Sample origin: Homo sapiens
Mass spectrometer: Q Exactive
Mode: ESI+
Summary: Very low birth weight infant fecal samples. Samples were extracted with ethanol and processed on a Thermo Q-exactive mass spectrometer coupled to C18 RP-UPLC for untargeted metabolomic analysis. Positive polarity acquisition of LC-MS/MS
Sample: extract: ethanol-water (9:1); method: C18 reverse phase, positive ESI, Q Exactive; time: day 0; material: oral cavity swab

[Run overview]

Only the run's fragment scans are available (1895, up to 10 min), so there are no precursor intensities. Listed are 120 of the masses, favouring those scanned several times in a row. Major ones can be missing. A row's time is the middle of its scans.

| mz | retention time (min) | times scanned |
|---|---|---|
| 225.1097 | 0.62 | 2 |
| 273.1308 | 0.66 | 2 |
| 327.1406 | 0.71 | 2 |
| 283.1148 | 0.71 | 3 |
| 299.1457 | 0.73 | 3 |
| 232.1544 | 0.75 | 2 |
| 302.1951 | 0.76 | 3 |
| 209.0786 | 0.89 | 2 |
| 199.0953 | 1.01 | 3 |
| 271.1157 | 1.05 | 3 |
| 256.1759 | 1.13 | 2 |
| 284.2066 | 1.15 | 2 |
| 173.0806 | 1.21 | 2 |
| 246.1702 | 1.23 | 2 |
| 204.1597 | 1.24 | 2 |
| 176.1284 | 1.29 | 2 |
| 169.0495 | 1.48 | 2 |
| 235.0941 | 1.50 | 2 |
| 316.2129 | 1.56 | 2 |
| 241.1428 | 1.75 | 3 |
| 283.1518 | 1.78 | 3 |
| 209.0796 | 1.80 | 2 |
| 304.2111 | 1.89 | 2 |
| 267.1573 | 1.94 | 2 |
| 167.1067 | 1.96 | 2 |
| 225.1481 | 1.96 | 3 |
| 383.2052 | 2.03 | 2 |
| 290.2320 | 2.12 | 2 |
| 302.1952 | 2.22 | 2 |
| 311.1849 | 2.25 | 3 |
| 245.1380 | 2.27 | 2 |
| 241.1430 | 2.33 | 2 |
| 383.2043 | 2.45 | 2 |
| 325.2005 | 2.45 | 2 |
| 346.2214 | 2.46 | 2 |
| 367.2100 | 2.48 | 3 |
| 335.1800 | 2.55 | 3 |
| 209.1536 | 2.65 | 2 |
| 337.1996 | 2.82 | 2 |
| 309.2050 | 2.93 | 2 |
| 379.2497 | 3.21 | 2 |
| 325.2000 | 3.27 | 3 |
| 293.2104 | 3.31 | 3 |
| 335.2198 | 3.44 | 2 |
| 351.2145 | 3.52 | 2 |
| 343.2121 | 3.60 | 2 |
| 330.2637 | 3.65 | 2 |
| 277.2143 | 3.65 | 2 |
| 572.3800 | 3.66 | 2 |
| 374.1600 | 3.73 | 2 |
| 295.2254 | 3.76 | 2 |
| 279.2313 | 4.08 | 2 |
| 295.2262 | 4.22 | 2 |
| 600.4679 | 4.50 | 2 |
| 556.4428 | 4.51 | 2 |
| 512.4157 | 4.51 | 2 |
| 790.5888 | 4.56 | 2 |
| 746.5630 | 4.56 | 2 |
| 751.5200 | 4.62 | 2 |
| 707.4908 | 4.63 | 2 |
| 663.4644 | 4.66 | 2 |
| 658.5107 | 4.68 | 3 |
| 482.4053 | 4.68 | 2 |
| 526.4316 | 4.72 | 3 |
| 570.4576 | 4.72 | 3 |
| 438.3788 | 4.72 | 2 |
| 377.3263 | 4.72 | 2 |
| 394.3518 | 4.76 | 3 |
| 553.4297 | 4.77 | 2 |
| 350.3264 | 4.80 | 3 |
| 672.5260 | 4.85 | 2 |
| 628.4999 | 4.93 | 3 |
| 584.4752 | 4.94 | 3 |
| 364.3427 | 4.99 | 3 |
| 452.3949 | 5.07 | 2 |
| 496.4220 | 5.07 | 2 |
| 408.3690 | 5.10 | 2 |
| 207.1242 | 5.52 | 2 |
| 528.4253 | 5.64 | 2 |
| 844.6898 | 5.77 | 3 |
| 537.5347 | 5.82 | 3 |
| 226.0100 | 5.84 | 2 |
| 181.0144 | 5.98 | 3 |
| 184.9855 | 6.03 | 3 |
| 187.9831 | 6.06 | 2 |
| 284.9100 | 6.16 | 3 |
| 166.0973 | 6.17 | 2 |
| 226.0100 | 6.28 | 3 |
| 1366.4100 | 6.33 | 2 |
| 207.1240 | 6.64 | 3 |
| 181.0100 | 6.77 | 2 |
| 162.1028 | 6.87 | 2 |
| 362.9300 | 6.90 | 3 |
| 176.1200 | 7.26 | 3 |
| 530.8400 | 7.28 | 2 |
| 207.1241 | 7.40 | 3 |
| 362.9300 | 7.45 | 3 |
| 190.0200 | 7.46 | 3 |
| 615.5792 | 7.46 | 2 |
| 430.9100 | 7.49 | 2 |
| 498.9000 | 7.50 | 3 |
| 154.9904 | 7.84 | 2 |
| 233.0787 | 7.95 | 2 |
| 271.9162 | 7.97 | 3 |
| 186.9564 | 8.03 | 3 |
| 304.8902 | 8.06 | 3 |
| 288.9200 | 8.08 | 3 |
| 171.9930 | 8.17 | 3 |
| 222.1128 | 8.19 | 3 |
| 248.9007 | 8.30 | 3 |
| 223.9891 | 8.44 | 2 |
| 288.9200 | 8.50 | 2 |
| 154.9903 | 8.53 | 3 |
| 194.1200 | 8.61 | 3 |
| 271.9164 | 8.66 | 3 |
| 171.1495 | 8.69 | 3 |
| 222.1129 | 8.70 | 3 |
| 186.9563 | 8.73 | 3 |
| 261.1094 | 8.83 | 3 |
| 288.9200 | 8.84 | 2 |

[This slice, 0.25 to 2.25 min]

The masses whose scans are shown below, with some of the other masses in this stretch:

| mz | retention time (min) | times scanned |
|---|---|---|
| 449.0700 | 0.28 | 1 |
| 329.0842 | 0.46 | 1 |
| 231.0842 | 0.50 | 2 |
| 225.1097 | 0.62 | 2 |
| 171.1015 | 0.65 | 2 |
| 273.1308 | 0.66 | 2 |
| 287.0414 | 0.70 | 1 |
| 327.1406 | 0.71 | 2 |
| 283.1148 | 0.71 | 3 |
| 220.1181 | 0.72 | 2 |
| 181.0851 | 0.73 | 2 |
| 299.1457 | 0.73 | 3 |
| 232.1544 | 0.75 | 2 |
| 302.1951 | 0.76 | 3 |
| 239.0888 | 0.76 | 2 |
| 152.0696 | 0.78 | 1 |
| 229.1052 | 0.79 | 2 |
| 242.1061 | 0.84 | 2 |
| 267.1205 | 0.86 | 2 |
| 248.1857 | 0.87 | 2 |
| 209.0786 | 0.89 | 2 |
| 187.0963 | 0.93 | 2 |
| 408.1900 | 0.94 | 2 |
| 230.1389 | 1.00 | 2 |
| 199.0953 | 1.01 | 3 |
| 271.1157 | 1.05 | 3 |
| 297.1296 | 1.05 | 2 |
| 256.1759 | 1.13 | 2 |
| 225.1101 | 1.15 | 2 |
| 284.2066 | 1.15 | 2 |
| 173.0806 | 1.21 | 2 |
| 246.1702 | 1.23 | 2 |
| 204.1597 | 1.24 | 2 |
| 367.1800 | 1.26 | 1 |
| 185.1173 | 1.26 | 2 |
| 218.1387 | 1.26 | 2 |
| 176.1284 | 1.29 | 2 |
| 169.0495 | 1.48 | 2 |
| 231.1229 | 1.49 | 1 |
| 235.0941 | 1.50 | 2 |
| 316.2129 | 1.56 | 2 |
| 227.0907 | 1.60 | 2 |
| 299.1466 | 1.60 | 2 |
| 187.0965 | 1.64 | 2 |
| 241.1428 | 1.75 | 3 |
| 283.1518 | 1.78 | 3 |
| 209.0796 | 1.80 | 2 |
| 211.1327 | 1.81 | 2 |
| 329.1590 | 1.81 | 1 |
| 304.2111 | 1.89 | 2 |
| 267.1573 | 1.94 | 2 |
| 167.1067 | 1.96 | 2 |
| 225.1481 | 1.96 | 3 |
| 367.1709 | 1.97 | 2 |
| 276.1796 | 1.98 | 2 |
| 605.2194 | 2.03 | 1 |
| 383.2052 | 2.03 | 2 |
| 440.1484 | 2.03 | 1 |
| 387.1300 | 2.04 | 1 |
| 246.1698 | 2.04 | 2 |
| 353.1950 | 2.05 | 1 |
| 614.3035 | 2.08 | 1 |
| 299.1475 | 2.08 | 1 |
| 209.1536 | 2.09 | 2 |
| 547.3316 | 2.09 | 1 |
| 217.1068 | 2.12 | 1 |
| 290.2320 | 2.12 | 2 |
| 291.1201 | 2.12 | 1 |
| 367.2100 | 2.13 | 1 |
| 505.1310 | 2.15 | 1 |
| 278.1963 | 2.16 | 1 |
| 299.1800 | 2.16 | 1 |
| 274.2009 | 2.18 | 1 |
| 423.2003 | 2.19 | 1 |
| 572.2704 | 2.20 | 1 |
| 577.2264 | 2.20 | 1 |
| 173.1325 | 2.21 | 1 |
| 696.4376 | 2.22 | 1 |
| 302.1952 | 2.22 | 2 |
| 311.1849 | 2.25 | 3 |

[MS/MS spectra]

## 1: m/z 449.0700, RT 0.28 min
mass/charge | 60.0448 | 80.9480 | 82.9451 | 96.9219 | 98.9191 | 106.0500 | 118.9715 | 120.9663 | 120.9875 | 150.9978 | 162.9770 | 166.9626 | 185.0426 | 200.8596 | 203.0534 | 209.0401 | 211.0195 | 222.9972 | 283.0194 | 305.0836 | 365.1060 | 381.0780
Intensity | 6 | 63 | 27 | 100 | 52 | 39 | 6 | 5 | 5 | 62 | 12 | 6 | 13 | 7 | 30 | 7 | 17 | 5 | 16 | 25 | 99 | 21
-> By mass alone: 106.0500 C3H8NO3+, 60.0448 C2H6NO+.

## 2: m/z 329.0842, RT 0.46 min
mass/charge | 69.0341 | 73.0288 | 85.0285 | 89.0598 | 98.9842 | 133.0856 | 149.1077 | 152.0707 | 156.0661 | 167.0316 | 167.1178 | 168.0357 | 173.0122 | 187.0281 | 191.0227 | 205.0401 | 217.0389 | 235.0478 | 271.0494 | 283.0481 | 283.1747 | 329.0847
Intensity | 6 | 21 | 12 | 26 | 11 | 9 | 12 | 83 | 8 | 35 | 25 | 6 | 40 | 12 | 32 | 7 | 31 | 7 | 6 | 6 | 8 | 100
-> Composition C12H18NaO9+; not identified further. This ion alone may not settle the call.

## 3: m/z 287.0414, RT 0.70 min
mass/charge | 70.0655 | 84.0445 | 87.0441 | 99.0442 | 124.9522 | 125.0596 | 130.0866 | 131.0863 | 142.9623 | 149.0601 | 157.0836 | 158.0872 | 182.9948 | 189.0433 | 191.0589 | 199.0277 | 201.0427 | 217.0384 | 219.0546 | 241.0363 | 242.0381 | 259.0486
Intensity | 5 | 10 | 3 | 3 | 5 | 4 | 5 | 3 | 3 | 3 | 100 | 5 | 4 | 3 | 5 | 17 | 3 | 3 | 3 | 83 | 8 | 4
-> Neutral losses: CH2O2 to 241.0363. By mass alone: 84.0445 C4H6NO+.

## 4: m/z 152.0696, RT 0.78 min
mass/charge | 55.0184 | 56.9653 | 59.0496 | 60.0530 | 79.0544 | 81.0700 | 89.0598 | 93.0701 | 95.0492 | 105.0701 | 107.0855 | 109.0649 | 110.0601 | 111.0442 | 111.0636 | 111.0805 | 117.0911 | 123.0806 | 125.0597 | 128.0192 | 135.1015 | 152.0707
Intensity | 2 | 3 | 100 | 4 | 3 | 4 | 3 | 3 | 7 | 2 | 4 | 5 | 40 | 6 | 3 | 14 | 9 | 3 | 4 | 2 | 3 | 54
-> C8H10NO2+; most likely C8H9NO2 as [M+H]+. No structure assigned.
Structure candidates for C8H9NO2 [M+H]+, most likely first: Acetaminophen, CC(=O)Nc1ccc(O)cc1 49%; other 51%
Annotated peaks: 152.0707 precursor; 111.0442 C6H7O2+; 110.0601 C6H8NO+; 109.0649 C7H9O+; 95.0492 C6H7O+; 59.0496 C3H7O+

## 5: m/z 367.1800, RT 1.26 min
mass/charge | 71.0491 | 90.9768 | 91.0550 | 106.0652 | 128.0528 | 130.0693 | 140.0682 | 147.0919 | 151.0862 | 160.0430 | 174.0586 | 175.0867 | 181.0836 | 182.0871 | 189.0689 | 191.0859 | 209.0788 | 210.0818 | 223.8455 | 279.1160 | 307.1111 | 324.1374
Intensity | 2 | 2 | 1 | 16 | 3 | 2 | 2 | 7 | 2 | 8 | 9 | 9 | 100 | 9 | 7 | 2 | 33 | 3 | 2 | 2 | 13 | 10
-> By mass alone: 147.0919 C9H11N2+, 106.0652 C7H8N+.

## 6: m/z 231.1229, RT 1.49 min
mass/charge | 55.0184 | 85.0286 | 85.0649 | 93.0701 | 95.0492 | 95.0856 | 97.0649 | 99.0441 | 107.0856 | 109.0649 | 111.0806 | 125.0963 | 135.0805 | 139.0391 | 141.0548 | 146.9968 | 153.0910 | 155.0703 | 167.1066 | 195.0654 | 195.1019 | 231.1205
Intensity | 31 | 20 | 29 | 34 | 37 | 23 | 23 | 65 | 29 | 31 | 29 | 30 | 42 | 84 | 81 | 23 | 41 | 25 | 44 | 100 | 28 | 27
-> Composition C11H19O5+; not identified further. This ion alone may not settle the call.
Annotated peaks: 231.1205 precursor; 195.1019 C11H15O3+; 167.1066 C10H15O2+; 155.0703 C8H11O3+; 153.0910 C9H13O2+; 141.0548 C7H9O3+; 135.0805 C9H11O+; 125.0963 C8H13O+; 111.0806 C7H11O+; 109.0649 C7H9O+; 107.0856 C8H11+; 99.0441 C5H7O2+; 97.0649 C6H9O+; 95.0856 C7H11+; 95.0492 C6H7O+; 93.0701 C7H9+; 85.0649 C5H9O+; 85.0286 C4H5O2+; 55.0184 C3H3O+

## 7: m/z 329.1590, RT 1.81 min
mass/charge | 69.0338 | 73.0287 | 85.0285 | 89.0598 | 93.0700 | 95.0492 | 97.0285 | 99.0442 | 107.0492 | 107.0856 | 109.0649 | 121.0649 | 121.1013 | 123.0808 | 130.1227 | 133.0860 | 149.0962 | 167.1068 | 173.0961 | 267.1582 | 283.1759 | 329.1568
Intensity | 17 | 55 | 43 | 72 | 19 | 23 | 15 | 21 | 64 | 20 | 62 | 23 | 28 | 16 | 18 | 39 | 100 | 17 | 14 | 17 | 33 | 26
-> C16H25O7+; most likely C16H24O7 as [M+H]+. No structure assigned.
Annotated peaks: 329.1568 precursor; 267.1582 C15H23O4+; 173.0961 C12H13O+; 167.1068 C10H15O2+; 149.0962 C10H13O+; 133.0860 C6H13O3+; 123.0808 C8H11O+; 121.1013 C9H13+; 121.0649 C8H9O+; 109.0649 C7H9O+; 107.0856 C8H11+; 107.0492 C7H7O+; 99.0442 C5H7O2+; 97.0285 C5H5O2+; 95.0492 C6H7O+; 93.0700 C7H9+; 89.0598 C4H9O2+; 85.0285 C4H5O2+; 73.0287 C3H5O2+; 69.0338 C4H5O+

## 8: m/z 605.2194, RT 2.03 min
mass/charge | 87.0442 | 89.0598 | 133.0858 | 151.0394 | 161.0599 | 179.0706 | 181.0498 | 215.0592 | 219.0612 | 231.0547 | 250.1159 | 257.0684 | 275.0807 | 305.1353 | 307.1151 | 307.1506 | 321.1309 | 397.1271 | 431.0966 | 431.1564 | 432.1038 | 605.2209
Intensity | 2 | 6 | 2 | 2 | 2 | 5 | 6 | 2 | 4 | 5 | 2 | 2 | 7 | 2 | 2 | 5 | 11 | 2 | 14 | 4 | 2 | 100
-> C28H38NaO13+; most likely C28H38O13 as [M+Na]+. No structure assigned.
Structure candidates for C28H38O13 [M+Na]+, most likely first: Lyoniresinol 9'-glucoside, COc1cc(C2c3c(cc(OC)c(O)c3OC)CC(CO)C2COC2OC(CO)C(O)C(O)C2O)cc(OC)c1O 25%; COc1cc(C2c3c(cc(OC)c(O)c3OC)CC(CO)C2C2(OC)OC(CO)C(O)C(O)C2O)cc(OC)c1O 9%; Lyoniresinol 9-glucoside, COc1cc(C2c3c(cc(OC)c(O)c3OC)CC(COC3OC(CO)C(O)C(O)C3O)C2CO)cc(OC)c1O 4%; other 62%
Annotated peaks: 605.2209 precursor; 432.1038 C19H21NaO10+•; 431.1564 C19H27O11+; 431.0966 C19H20NaO10+; 397.1271 C20H22NaO7+; 321.1309 C15H22NaO6+; 307.1506 C15H24NaO5+; 307.1151 C14H20NaO6+; 305.1353 C15H22NaO5+; 181.0498 C9H9O4+; 179.0706 C10H11O3+; 161.0599 C10H9O2+; 151.0394 C8H7O3+; 133.0858 C6H13O3+; 89.0598 C4H9O2+; 87.0442 C4H7O2+

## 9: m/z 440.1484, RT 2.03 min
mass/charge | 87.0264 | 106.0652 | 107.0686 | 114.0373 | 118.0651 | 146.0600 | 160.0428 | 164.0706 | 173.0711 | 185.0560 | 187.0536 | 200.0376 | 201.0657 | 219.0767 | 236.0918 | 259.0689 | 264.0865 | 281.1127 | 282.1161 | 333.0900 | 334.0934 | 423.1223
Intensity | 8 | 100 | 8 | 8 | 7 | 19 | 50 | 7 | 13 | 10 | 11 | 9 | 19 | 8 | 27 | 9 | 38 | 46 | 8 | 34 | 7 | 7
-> C19H26N3O7S+; most likely C19H25N3O7S as [M+H]+. No structure assigned.
Annotated peaks: 423.1223 C19H23N2O7S+; 333.0900 C16H17N2O4S+; 281.1127 C13H17N2O5+; 264.0865 C13H14NO5+; 236.0918 C12H14NO4+; 219.0767 C11H11N2O3+; 201.0657 C11H9N2O2+; 200.0376 C8H10NO3S+; 185.0560 C7H9N2O4+; 173.0711 C10H9N2O+; 164.0706 C9H10NO2+; 160.0428 C6H10NO2S+; 146.0600 C9H8NO+; 118.0651 C8H8N+; 114.0373 C5H8NS+; 106.0652 C7H8N+; 87.0264 C4H7S+

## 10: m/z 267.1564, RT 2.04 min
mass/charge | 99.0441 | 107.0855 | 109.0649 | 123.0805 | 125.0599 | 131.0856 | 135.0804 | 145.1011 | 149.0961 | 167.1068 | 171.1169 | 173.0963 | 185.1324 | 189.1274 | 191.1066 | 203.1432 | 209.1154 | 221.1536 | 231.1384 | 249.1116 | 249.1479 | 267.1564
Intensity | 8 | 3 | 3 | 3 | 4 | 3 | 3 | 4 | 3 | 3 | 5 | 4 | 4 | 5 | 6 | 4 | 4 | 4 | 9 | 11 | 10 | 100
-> Tentative composition C13H24NaO4+. This scan alone may not settle the call.
Annotated peaks: 267.1564 precursor; 209.1154 C10H18NaO3+; 189.1274 C13H17O+; 171.1169 C13H15+; 167.1068 C10H15O2+; 149.0961 C10H13O+; 145.1011 C11H13+; 135.0804 C9H11O+; 131.0856 C10H11+; 125.0599 C7H9O2+; 123.0805 C8H11O+; 109.0649 C7H9O+; 107.0855 C8H11+; 99.0441 C5H7O2+

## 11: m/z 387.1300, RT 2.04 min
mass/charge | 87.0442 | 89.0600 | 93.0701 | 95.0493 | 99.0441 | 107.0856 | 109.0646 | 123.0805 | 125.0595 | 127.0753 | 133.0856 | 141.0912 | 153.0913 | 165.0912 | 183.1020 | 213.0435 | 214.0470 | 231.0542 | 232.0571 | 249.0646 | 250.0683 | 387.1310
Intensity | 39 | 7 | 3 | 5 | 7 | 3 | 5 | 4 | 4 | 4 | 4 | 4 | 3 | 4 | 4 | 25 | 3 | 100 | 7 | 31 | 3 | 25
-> By mass alone: 89.0600 C4H9O2+, 87.0442 C4H7O2+.

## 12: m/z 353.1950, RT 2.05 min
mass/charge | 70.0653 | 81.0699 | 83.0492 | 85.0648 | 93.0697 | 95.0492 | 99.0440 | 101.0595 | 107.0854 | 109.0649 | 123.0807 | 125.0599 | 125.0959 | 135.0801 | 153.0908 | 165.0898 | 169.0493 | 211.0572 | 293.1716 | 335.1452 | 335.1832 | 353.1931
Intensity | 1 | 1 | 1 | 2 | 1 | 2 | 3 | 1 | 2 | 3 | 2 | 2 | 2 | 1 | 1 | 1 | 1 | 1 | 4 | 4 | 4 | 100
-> By mass alone: 125.0599 C7H9O2+, 123.0807 C8H11O+, 107.0854 C8H11+, 93.0697 C7H9+, 81.0699 C6H9+, 70.0653 C4H8N+. Commonly read as 70.0653 (proline immonium), though other structures fit.

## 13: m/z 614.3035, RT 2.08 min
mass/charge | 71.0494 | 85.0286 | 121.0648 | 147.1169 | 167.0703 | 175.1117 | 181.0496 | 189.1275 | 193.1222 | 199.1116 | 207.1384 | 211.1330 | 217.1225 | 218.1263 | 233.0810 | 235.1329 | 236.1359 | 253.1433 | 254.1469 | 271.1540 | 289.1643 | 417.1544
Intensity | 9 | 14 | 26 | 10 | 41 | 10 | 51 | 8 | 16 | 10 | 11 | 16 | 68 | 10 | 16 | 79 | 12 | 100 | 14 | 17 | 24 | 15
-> [M+NH4]+ of C26H44O15; a weak lead is CC(CC=CCC(C)C(CC(=O)O)OC1OC(COC2OC(C)C(O)C(O)C2O)C(O)C(O)C1O)C(O)CC(=O)O or something close to it.
Structure candidates for C26H44O15 [M+NH4]+, most likely first: CC(CC=CCC(C)C(CC(=O)O)OC1OC(COC2OC(C)C(O)C(O)C2O)C(O)C(O)C1O)C(O)CC(=O)O 12%; other 88%
Annotated peaks: 289.1643 C14H25O6+; 271.1540 C14H23O5+; 253.1433 C14H21O4+; 235.1329 C14H19O3+; 233.0810 C13H13O4+; 217.1225 C14H17O2+; 211.1330 C12H19O3+; 207.1384 C13H19O2+; 199.1116 C14H15O+; 193.1222 C12H17O2+; 189.1275 C13H17O+; 181.0496 C9H9O4+; 175.1117 C12H15O+; 167.0703 C9H11O3+; 147.1169 C11H15+; 121.0648 C8H9O+; 85.0286 C4H5O2+; 71.0494 C4H7O+

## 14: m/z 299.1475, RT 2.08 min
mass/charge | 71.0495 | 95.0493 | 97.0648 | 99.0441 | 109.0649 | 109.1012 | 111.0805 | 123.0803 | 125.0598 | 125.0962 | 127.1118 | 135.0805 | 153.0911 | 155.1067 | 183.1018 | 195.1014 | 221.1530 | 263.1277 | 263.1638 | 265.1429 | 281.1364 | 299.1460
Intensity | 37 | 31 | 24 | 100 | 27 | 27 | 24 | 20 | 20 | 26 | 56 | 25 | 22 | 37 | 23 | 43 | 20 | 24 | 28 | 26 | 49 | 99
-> Neutral losses: H2O to 281.1364, 2 H2O to 263.1277. By mass alone: 109.1012 C8H13+, 95.0493 C6H7O+, 71.0495 C4H7O+.

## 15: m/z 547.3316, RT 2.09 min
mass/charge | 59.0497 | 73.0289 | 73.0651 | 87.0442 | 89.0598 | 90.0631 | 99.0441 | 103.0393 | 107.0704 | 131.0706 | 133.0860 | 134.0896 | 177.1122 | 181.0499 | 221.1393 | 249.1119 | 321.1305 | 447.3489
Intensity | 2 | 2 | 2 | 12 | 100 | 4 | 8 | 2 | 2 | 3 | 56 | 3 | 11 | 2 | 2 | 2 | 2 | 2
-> [M+H]+ of C24H50O13, probably dodecaethylene glycol, OCCOCCOCCOCCOCCOCCOCCOCCOCCOCCOCCOCCO.
Structure candidates for C24H50O13 [M+H]+, most likely first: dodecaethylene glycol, OCCOCCOCCOCCOCCOCCOCCOCCOCCOCCOCCOCCO 83%; other 17%
Annotated peaks: 177.1122 C8H17O4+; 133.0860 C6H13O3+; 99.0441 C5H7O2+; 89.0598 C4H9O2+; 87.0442 C4H7O2+

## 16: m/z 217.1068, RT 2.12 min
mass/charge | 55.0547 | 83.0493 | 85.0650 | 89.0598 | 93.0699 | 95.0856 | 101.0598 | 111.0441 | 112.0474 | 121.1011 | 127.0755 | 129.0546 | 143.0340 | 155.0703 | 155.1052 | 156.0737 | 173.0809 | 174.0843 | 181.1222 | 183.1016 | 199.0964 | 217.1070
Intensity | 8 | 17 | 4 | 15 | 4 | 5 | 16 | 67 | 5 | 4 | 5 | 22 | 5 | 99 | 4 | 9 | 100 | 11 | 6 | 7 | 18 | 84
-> [M+H]+ of C10H16O5; best candidate, uncertain: Lactone G (AA-DEG), O=C1CCCCC(=O)OCCOCCO1.
Structure candidates for C10H16O5 [M+H]+, most likely first: Lactone G (AA-DEG), O=C1CCCCC(=O)OCCOCCO1 61%; other 39%
Annotated peaks: 217.1070 precursor; 199.0964 C10H15O4+; 173.0809 C8H13O4+; 155.0703 C8H11O3+; 143.0340 C6H7O4+; 129.0546 C6H9O3+; 127.0755 C7H11O2+; 111.0441 C6H7O2+; 101.0598 C5H9O2+; 95.0856 C7H11+; 89.0598 C4H9O2+; 85.0650 C5H9O+; 83.0493 C5H7O+; 55.0547 C4H7+

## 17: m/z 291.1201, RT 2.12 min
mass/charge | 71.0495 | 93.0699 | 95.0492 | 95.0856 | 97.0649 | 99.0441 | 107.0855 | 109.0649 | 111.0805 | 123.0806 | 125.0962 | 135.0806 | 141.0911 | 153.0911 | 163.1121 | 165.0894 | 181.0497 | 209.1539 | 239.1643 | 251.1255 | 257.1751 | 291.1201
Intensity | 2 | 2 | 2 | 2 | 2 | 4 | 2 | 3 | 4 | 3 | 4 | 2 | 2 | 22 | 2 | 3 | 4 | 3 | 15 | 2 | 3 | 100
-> C14H20NaO5+; most likely C14H20O5 as [M+Na]+. No structure assigned.
Annotated peaks: 291.1201 precursor; 181.0497 C9H9O4+; 165.0894 C8H14NaO2+; 163.1121 C11H15O+; 153.0911 C9H13O2+; 141.0911 C8H13O2+; 135.0806 C9H11O+; 125.0962 C8H13O+; 123.0806 C8H11O+; 111.0805 C7H11O+; 109.0649 C7H9O+; 107.0855 C8H11+; 99.0441 C5H7O2+; 97.0649 C6H9O+; 95.0856 C7H11+; 95.0492 C6H7O+; 93.0699 C7H9+; 71.0495 C4H7O+

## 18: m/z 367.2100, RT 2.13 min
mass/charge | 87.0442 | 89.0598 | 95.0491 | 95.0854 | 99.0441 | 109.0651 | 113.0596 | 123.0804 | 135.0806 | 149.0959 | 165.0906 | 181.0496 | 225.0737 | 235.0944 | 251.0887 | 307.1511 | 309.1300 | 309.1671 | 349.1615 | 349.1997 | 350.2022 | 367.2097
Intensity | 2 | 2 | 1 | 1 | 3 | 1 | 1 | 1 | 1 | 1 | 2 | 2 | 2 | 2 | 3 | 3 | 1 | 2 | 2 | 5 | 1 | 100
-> C20H31O6+; most likely C20H30O6 as [M+H]+. No structure assigned. This scan alone may not settle the call.
Annotated peaks: 367.2097 precursor; 349.1997 C20H29O5+; 181.0496 C9H9O4+; 165.0906 C10H13O2+; 149.0959 C10H13O+; 135.0806 C9H11O+; 123.0804 C8H11O+; 113.0596 C6H9O2+; 109.0651 C7H9O+; 99.0441 C5H7O2+; 95.0854 C7H11+; 95.0491 C6H7O+; 89.0598 C4H9O2+; 87.0442 C4H7O2+

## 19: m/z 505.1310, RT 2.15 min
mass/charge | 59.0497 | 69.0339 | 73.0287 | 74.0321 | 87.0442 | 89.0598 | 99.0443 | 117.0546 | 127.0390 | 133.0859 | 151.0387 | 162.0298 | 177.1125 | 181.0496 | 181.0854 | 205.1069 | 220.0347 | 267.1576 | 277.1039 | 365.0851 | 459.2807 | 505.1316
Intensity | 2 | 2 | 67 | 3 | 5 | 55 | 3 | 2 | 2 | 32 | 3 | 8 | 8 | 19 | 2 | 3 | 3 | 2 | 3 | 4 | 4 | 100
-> [M+Na]+ of C22H26O12; a weak lead is 4-Hydroxy-2-methoxyphenol 1-O-(6-O-syringoyl)glucoside, COc1cc(O)ccc1OC1OC(COC(=O)c2cc(OC)c(O)c(OC)c2)C(O)C(O)C1O or something close to it. Class: Tannins.
Structure candidates for C22H26O12 [M+Na]+, most likely first: 4-Hydroxy-2-methoxyphenol 1-O-(6-O-syringoyl)glucoside, COc1cc(O)ccc1OC1OC(COC(=O)c2cc(OC)c(O)c(OC)c2)C(O)C(O)C1O 18%; COc1cc(OC2OC(COC(=O)c3cc(OC)c(O)c(OC)c3)C(O)C(O)C2O)ccc1O 12%; other 70%
Annotated peaks: 505.1316 precursor; 277.1039 C13H18NaO5+; 205.1069 C9H17O5+; 181.0496 C9H9O4+; 177.1125 C8H17O4+; 162.0298 C7H7NaO3+•; 151.0387 C8H7O3+; 133.0859 C6H13O3+; 99.0443 C5H7O2+; 89.0598 C4H9O2+; 87.0442 C4H7O2+; 73.0287 C3H5O2+

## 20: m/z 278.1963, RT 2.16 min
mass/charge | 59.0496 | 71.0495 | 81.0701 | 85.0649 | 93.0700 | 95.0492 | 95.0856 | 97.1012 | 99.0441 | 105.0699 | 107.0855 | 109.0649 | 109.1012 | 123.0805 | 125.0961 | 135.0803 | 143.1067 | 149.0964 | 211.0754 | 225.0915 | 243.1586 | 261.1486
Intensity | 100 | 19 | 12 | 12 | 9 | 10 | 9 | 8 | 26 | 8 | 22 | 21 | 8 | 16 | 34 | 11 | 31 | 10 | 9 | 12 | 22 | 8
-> C13H28NO5+; most likely C13H24O5 as [M+NH4]+. No structure assigned.
Annotated peaks: 243.1586 C13H23O4+; 149.0964 C10H13O+; 143.1067 C8H15O2+; 135.0803 C9H11O+; 125.0961 C8H13O+; 123.0805 C8H11O+; 109.1012 C8H13+; 109.0649 C7H9O+; 107.0855 C8H11+; 105.0699 C8H9+; 99.0441 C5H7O2+; 97.1012 C7H13+; 95.0856 C7H11+; 95.0492 C6H7O+; 93.0700 C7H9+; 85.0649 C5H9O+; 81.0701 C6H9+; 71.0495 C4H7O+; 59.0496 C3H7O+

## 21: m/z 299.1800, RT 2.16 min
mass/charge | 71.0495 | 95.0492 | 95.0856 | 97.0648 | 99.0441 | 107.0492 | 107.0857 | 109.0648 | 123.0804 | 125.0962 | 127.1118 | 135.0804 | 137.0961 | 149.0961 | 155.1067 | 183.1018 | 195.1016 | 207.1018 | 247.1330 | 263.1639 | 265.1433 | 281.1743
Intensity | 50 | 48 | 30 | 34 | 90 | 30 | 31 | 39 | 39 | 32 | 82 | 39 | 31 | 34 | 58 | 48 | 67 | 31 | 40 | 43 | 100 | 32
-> By mass alone: 107.0857 C8H11+, 95.0856 C7H11+, 71.0495 C4H7O+.

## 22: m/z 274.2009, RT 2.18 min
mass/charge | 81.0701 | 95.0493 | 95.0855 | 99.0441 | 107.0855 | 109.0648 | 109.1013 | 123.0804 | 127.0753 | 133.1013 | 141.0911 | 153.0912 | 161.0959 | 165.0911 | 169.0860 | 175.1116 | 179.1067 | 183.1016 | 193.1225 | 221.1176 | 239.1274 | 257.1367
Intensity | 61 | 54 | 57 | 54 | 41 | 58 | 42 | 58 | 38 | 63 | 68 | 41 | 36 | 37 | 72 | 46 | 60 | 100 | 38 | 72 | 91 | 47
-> Tentative composition C14H28NO4+. This scan alone may not settle the call.
Annotated peaks: 193.1225 C12H17O2+; 179.1067 C11H15O2+; 175.1116 C12H15O+; 161.0959 C11H13O+; 141.0911 C8H13O2+; 133.1013 C10H13+; 127.0753 C7H11O2+; 123.0804 C8H11O+; 109.1013 C8H13+; 109.0648 C7H9O+; 107.0855 C8H11+; 99.0441 C5H7O2+; 95.0855 C7H11+; 95.0493 C6H7O+; 81.0701 C6H9+

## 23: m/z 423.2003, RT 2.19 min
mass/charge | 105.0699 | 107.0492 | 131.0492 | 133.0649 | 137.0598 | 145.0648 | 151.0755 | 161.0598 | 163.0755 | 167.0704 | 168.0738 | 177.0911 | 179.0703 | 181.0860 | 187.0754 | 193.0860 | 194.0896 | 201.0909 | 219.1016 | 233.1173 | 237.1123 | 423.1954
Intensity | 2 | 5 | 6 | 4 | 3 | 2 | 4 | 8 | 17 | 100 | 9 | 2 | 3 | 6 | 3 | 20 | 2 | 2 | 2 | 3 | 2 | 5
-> [M+H]+ of C22H30O8; best candidate, uncertain: 5,5'-Dimethoxysecoisolariciresinol, COc1cc(CC(CO)C(CO)Cc2cc(OC)c(O)c(OC)c2)cc(OC)c1O.
Structure candidates for C22H30O8 [M+H]+, most likely first: 5,5'-Dimethoxysecoisolariciresinol, COc1cc(CC(CO)C(CO)Cc2cc(OC)c(O)c(OC)c2)cc(OC)c1O 56%; COc1cc(CC(O)C(O)CC(O)CCc2cc(OC)c(O)c(OC)c2)ccc1O 4%; other 40%
Annotated peaks: 193.0860 C11H13O3+; 181.0860 C10H13O3+; 167.0704 C9H11O3+; 163.0755 C10H11O2+; 161.0598 C10H9O2+; 151.0755 C9H11O2+; 131.0492 C9H7O+; 107.0492 C7H7O+

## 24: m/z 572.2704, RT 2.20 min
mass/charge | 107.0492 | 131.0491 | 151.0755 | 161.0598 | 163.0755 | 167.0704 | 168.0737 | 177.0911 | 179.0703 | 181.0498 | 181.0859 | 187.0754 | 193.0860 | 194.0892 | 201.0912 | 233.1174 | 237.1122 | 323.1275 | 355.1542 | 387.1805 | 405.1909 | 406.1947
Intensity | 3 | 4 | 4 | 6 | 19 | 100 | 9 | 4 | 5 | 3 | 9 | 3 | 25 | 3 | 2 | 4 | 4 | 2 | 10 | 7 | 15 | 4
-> [M+NH4]+ of C27H38O12; a weak lead is Ssioriside, COc1cc(CC(CO)C(COC2OCC(O)C(O)C2O)Cc2cc(OC)c(O)c(OC)c2)cc(OC)c1O or something close to it.
Annotated peaks: 405.1909 C22H29O7+; 233.1174 C14H17O3+; 193.0860 C11H13O3+; 181.0859 C10H13O3+; 179.0703 C10H11O3+; 167.0704 C9H11O3+; 163.0755 C10H11O2+; 161.0598 C10H9O2+; 131.0491 C9H7O+

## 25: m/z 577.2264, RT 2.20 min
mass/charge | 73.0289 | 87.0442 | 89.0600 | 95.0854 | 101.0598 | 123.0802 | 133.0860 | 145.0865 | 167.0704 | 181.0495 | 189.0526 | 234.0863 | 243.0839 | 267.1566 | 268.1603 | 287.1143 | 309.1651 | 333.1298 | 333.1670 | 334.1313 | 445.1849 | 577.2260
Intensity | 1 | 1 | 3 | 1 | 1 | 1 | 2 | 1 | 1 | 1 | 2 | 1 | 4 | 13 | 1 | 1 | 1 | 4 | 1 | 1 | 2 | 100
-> Elutes with scan 24, and together they fit one molecule, C27H38O12, as [M+NH4]+ there and [M+Na]+ here. So this ion is probably C27H38NaO12+.
Structure candidates for C27H38O12 [M+Na]+, most likely first: Ssioriside, COc1cc(CC(CO)C(COC2OCC(O)C(O)C2O)Cc2cc(OC)c(O)c(OC)c2)cc(OC)c1O 26%; COc1cc(CC(COC2OCC(O)C(O)C2O)Oc2c(OC)cc(CCCO)cc2OC)cc(OC)c1O (in silico) 4%; other 70%
Annotated peaks: 577.2260 precursor; 333.1670 C17H26NaO5+; 333.1298 C16H22NaO6+; 309.1651 C24H21+; 287.1143 C13H19O7+; 267.1566 C13H24NaO4+; 243.0839 C9H16NaO6+; 189.0526 C9H10NaO3+; 181.0495 C9H9O4+; 167.0704 C9H11O3+; 145.0865 C7H13O3+; 133.0860 C6H13O3+; 123.0802 C8H11O+; 101.0598 C5H9O2+; 95.0854 C7H11+; 89.0600 C4H9O2+; 87.0442 C4H7O2+; 73.0289 C3H5O2+

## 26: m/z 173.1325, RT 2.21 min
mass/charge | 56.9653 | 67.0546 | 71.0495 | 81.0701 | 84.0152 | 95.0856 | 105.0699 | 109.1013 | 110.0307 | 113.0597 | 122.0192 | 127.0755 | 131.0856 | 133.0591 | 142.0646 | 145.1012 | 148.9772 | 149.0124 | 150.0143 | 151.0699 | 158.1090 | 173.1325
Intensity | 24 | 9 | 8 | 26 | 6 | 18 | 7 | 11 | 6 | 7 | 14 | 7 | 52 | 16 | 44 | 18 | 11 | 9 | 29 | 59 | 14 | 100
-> Composition C13H17+; not identified further. This scan alone may not settle the call.

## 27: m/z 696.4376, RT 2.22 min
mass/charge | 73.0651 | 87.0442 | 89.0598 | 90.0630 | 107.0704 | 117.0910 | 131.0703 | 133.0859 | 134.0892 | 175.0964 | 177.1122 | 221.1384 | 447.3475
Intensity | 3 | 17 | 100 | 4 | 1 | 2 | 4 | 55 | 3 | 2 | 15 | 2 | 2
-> [M+NH4]+ of C30H62O16, probably HO-PEG15-OH, OCCOCCOCCOCCOCCOCCOCCOCCOCCOCCOCCOCCOCCOCCOCCO. Class: Organooxygen compounds.
Structure candidates for C30H62O16 [M+NH4]+, most likely first: HO-PEG15-OH, OCCOCCOCCOCCOCCOCCOCCOCCOCCOCCOCCOCCOCCOCCOCCO 89%; other 11%
Annotated peaks: 177.1122 C8H17O4+; 133.0859 C6H13O3+; 131.0703 C6H11O3+; 89.0598 C4H9O2+; 87.0442 C4H7O2+

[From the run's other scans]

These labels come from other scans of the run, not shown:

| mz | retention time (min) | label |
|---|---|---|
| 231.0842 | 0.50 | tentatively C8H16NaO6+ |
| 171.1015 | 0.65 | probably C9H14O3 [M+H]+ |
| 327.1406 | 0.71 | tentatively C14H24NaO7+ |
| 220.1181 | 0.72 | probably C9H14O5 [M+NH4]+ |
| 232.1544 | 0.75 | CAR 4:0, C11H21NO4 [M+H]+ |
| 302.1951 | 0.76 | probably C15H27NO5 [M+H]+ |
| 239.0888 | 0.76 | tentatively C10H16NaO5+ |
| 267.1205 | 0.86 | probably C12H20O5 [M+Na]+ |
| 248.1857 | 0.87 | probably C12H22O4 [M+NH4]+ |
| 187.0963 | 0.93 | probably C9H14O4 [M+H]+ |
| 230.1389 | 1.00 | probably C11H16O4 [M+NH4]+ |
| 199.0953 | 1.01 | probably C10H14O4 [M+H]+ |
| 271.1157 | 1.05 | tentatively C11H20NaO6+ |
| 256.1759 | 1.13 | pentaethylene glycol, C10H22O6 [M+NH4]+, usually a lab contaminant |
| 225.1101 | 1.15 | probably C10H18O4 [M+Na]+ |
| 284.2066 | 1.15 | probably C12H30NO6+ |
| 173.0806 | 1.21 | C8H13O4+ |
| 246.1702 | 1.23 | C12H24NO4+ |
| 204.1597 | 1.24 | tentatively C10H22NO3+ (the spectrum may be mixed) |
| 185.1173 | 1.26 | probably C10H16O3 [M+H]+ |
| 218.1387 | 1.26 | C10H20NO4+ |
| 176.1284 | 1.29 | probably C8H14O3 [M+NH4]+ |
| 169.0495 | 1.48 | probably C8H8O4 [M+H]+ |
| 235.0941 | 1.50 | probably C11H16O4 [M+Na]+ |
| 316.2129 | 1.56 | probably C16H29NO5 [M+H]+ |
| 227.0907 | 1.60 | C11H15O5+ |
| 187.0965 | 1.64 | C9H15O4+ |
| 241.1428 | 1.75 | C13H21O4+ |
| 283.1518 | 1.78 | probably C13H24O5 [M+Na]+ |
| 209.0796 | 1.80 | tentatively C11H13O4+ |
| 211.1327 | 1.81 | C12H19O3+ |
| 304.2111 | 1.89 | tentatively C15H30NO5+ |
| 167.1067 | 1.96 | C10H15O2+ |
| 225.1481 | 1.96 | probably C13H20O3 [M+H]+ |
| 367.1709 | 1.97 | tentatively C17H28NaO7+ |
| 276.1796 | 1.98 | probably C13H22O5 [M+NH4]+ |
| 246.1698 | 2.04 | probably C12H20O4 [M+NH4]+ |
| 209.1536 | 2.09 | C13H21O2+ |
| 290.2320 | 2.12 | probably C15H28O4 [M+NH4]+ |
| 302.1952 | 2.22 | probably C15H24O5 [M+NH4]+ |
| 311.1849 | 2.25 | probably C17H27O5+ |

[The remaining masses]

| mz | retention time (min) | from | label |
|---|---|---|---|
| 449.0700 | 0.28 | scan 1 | unlabelled |
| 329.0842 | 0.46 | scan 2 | probably C12H18NaO9+ |
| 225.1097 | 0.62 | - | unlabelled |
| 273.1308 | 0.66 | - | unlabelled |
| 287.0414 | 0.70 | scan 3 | unlabelled |
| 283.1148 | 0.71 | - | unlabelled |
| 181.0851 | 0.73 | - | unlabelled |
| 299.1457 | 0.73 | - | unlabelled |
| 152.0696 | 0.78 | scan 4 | probably C8H9NO2 [M+H]+ |
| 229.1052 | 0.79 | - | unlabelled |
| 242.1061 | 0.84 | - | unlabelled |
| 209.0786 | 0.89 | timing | probably [M+Na]+ of the molecule that gives 187.0963 (C9H14O4) |
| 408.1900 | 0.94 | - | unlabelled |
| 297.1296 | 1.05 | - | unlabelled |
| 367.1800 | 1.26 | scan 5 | unlabelled |
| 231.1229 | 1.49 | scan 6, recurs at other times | probably C11H19O5+ (perhaps background, or a peak's tail) |
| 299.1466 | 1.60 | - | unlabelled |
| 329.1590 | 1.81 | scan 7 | probably C16H24O7 [M+H]+ |
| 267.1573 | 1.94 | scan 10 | tentatively C13H24NaO4+ |
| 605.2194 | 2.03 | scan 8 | probably C28H38O13 [M+Na]+ |
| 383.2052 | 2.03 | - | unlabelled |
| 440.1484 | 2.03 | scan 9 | probably C19H25N3O7S [M+H]+ |
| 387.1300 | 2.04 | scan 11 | unlabelled |
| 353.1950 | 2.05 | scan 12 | unlabelled |
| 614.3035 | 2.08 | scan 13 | tentatively CC(CC=CCC(C)C(CC(=O)O)OC1OC(COC2OC(C)C(O)C(O)C2O)C(O)C(O)C1O)C(O)CC(=O)O or an isomer, C26H44O15 [M+NH4]+ |
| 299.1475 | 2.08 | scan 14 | unlabelled |
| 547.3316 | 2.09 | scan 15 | likely dodecaethylene glycol, C24H50O13 [M+H]+, usually a lab contaminant |
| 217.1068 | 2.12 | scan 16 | tentatively Lactone G (AA-DEG), C10H16O5 [M+H]+, usually a lab contaminant |
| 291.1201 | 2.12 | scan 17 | probably C14H20O5 [M+Na]+ |
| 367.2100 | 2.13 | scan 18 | probably C20H30O6 [M+H]+ |
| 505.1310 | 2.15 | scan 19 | tentatively 4-Hydroxy-2-methoxyphenol 1-O-(6-O-syringoyl)glucoside or an isomer, C22H26O12 [M+Na]+ |
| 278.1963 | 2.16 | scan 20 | probably C13H24O5 [M+NH4]+ |
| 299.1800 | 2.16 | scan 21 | unlabelled |
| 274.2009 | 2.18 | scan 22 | tentatively C14H28NO4+ |
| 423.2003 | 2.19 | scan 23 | tentatively 5,5'-Dimethoxysecoisolariciresinol, C22H30O8 [M+H]+ |
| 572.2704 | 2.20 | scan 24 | tentatively Ssioriside or an isomer, C27H38O12 [M+NH4]+ |
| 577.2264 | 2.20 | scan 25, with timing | probably [M+Na]+ of the molecule that gives 572.2704 (tentatively Ssioriside or an isomer) |
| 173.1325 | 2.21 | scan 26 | probably C13H17+ |
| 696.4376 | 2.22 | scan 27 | likely HO-PEG15-OH, C30H62O16 [M+NH4]+, usually a lab contaminant |

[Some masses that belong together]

- At 0.93 min, 2 masses probably come from one molecule, C9H14O4: 187.0963 [M+H]+ and 209.0786 [M+Na]+.
- At 2.20 min, 2 masses probably come from one molecule, tentatively Ssioriside or an isomer (C27H38O12): 572.2704 [M+NH4]+ and 577.2264 [M+Na]+.